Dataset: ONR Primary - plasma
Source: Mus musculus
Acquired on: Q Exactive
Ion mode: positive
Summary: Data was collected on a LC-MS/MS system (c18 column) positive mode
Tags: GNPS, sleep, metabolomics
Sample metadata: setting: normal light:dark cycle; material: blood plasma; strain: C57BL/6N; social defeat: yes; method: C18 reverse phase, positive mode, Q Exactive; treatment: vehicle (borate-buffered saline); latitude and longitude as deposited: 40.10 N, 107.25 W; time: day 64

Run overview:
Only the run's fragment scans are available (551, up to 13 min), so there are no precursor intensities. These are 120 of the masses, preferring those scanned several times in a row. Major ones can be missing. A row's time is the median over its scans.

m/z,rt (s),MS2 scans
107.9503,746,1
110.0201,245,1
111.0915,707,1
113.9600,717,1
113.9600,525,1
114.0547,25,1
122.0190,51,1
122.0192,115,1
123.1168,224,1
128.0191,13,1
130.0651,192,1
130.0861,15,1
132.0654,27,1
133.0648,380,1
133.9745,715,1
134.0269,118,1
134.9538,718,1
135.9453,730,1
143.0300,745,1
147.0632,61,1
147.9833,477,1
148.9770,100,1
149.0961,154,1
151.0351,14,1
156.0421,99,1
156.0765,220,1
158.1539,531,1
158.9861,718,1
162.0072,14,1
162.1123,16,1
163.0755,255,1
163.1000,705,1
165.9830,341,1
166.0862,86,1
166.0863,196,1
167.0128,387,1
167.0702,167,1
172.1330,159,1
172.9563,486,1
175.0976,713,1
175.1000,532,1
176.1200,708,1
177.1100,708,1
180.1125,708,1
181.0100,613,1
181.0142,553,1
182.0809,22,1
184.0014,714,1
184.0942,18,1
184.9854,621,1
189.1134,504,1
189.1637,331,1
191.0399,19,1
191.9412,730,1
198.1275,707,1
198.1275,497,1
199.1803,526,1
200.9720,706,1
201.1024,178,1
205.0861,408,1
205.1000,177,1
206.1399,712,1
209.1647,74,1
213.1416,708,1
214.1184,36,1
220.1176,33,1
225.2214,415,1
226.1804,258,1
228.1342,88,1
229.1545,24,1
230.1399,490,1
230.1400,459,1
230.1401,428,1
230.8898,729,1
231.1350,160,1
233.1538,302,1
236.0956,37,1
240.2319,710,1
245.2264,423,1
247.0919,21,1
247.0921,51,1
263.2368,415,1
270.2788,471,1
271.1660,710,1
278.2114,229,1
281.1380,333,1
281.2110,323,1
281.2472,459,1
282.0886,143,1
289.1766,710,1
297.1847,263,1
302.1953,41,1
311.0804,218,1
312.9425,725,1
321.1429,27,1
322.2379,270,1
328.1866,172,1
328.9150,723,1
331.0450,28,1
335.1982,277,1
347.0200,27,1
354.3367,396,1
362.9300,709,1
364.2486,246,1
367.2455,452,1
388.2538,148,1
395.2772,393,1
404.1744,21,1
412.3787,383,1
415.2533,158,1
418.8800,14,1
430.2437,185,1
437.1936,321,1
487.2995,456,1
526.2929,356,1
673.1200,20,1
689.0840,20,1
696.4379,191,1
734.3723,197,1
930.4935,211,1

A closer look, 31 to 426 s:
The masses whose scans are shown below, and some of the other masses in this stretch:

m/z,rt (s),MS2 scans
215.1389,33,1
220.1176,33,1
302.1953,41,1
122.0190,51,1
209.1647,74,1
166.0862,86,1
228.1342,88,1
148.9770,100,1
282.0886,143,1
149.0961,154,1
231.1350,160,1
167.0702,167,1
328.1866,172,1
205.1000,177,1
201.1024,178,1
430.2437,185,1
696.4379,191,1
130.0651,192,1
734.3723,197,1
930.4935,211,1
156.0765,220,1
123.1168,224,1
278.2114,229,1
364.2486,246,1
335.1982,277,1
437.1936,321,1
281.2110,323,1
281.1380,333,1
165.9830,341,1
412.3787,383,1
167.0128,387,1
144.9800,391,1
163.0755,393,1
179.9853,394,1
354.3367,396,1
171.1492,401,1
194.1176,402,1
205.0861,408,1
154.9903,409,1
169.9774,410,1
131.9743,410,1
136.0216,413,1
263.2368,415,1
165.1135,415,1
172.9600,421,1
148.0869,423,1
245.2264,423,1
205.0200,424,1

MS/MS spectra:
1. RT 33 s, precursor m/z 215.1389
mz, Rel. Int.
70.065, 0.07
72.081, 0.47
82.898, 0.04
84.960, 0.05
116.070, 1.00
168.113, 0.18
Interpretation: [M+H]+ of C10H18N2O3; probably Valylproline, CC(C)C(N)C(=O)N1CCCC1C(=O)O or a near isomer. Likely class: Carboxylic acids and derivatives.
Fragment ions:
- 70.065 C4H8N+
- 72.081 C4H10N+
- 116.070 C5H10NO2+ loss of C5H9NO

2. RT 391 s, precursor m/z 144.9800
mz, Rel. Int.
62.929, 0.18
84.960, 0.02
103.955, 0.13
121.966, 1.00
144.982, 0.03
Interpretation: Likely inorganic or metal-containing ion. A better scan would help confirm this.

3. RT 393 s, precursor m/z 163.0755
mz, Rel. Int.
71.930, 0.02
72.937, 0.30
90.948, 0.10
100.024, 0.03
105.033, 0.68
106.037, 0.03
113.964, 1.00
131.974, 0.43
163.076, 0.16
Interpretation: The ion is C10H11O2+. Some main peaks are unassigned, so the spectrum may be mixed.

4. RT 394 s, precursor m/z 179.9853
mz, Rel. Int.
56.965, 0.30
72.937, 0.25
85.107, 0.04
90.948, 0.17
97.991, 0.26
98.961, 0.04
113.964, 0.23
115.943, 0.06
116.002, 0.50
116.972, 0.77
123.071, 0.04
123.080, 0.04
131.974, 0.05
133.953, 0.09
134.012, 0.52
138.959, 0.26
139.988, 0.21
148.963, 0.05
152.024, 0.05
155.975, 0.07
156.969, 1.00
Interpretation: Likely inorganic or metal-containing ion.

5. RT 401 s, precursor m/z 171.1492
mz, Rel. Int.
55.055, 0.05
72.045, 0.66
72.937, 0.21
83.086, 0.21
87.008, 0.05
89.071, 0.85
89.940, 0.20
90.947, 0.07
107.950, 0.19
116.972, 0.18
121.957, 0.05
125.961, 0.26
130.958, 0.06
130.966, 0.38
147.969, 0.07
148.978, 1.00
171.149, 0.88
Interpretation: Ion formula probably C9H19N2O+.

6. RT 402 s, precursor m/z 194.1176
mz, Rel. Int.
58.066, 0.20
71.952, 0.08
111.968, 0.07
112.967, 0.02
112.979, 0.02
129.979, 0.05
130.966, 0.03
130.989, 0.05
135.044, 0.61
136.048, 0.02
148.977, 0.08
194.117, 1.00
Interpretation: C11H16NO2+; most likely C11H16NO2 as [M]+. No structure assigned.
Ranked candidates for C11H16NO2 [M]+:
- (4-carboxyphenyl)methyl-trimethylazanium, C[N+](C)(C)Cc1ccc(C(=O)O)cc1, p=48%
- (3-carboxyphenyl)methyl-trimethylazanium, C[N+](C)(C)Cc1cccc(C(=O)O)c1, p=3%
- not listed, p=49%
Fragment ions:
- 58.066 C3H8N+
- 135.044 C8H7O2+ loss of C3H9N
- 194.117 precursor

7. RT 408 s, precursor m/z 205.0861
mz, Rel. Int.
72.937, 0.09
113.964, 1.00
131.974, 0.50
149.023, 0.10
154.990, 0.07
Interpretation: Ion formula probably C12H13O3+. This spectrum alone may not be enough to confirm it. Some main peaks are unassigned, so the spectrum may be mixed.

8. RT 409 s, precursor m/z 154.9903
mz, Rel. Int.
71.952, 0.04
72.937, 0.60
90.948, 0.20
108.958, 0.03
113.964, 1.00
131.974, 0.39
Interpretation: Likely inorganic or metal-containing ion.

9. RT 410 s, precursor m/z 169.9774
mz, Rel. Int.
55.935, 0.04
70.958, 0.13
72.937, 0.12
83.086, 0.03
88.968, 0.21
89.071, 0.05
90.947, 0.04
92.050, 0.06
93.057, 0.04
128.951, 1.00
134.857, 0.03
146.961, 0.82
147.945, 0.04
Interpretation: Likely inorganic or metal-containing ion.

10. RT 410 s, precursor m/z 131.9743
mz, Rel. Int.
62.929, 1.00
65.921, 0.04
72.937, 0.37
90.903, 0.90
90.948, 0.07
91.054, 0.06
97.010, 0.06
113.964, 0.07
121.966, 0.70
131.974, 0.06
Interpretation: Likely inorganic or metal-containing ion.

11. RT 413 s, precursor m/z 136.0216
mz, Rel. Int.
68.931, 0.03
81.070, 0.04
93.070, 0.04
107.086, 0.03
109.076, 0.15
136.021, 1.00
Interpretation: Ion formula probably C7H6NS+.

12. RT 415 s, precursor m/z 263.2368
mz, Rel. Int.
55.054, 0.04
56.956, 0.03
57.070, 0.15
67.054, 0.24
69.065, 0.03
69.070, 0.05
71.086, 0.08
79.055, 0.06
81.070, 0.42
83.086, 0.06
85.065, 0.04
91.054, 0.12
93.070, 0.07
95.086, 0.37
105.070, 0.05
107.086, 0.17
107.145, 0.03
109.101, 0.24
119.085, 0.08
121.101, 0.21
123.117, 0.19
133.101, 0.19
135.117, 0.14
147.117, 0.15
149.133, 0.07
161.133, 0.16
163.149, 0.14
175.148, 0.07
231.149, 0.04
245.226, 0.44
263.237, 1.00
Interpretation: The ion is C18H31O+. Likely class: Fatty Acyls.
Fragment ions:
- 55.054 C4H7+
- 57.070 C4H9+
- 67.054 C5H7+
- 69.070 C5H9+
- 71.086 C5H11+
- 79.055 C6H7+
- 81.070 C6H9+
- 83.086 C6H11+
- 85.065 C5H9O+
- 91.054 C7H7+
- 93.070 C7H9+
- 95.086 C7H11+
- 105.070 C8H9+
- 107.086 C8H11+
- 109.101 C8H13+
- 119.085 C9H11+
- 121.101 C9H13+
- 123.117 C9H15+
- 133.101 C10H13+
- 135.117 C10H15+
- 147.117 C11H15+
- 149.133 C11H17+
- 161.133 C12H17+
- 163.149 C12H19+
- 175.148 C13H19+ loss of C5H12O
- 245.226 C18H29+ loss of H2O
- 263.237 precursor

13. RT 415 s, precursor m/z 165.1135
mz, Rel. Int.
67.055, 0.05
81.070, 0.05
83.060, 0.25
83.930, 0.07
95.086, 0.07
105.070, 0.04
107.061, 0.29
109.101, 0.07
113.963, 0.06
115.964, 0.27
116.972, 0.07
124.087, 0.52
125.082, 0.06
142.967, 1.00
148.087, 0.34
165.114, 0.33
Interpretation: Ion formula probably C8H13N4+.
Fragment ions:
- 67.055 C5H7+ loss of C3H6N4
- 81.070 C6H9+ loss of C2H4N4
- 83.060 C4H7N2+ loss of C4H6N2
- 107.061 C6H7N2+ loss of C2H6N2
- 124.087 C6H10N3+ loss of C2H3N
- 125.082 C5H9N4+ loss of C3H4
- 148.087 C8H10N3+ loss of NH3
- 165.114 precursor

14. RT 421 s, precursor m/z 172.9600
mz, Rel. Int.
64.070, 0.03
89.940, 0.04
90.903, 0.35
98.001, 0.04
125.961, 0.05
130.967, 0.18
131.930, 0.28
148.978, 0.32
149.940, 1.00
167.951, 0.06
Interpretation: Likely inorganic or metal-containing ion.

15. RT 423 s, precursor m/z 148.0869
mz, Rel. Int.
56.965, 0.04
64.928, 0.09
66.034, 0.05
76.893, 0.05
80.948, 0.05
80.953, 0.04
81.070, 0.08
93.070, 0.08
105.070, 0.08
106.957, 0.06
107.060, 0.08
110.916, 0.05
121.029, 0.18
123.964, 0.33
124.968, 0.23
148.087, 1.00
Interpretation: C8H10N3+; most likely C8H9N3 as [M+H]+. No structure assigned.

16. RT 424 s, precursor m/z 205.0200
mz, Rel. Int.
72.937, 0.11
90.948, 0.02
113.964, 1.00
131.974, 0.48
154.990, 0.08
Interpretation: Likely inorganic or metal-containing ion.

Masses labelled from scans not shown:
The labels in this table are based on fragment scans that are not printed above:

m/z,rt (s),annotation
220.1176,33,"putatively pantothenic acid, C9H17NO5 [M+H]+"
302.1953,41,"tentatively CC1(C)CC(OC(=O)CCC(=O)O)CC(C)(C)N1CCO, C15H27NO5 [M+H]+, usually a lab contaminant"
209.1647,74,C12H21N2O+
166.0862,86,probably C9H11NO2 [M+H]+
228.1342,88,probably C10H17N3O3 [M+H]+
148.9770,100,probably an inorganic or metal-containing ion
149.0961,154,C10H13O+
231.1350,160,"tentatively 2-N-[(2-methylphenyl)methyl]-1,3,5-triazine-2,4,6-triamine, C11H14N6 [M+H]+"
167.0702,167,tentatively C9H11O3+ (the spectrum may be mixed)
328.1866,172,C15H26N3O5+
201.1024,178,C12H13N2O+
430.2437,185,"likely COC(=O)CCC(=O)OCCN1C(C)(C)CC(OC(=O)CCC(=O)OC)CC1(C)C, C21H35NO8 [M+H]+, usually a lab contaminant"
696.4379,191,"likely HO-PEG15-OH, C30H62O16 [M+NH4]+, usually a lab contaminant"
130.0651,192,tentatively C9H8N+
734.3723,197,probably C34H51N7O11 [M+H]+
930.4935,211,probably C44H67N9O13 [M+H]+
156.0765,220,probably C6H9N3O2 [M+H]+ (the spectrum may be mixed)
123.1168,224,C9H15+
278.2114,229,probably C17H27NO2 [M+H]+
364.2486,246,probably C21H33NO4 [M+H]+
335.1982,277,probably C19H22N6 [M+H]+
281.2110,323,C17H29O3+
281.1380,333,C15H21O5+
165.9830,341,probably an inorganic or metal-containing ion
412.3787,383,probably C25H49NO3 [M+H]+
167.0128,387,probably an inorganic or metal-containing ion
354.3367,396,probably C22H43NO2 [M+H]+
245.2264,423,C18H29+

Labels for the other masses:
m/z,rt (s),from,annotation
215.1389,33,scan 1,"likely Valylproline or an isomer, C10H18N2O3 [M+H]+"
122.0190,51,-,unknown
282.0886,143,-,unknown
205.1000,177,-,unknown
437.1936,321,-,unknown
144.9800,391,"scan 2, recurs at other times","probably an inorganic or metal-containing ion (perhaps background, or a peak's tail)"
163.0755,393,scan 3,probably C10H11O2+ (the spectrum may be mixed)
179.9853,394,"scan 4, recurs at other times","probably an inorganic or metal-containing ion (perhaps background, or a peak's tail)"
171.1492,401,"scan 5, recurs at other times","tentatively C9H19N2O+ (perhaps background, or a peak's tail)"
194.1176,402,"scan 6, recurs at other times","probably C11H16NO2 [M]+ (perhaps background, or a peak's tail)"
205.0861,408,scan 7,tentatively C12H13O3+ (the spectrum may be mixed)
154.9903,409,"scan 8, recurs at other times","probably an inorganic or metal-containing ion (perhaps background, or a peak's tail)"
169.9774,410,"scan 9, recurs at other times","probably an inorganic or metal-containing ion (perhaps background, or a peak's tail)"
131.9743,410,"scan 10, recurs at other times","probably an inorganic or metal-containing ion (perhaps background, or a peak's tail)"
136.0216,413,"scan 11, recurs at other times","tentatively C7H6NS+ (perhaps background, or a peak's tail)"
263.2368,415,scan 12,C18H31O+
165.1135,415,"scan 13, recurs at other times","tentatively C8H13N4+ (perhaps background, or a peak's tail)"
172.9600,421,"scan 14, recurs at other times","probably an inorganic or metal-containing ion (perhaps background, or a peak's tail)"
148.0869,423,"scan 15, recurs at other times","probably C8H9N3 [M+H]+ (perhaps background, or a peak's tail)"
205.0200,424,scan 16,probably an inorganic or metal-containing ion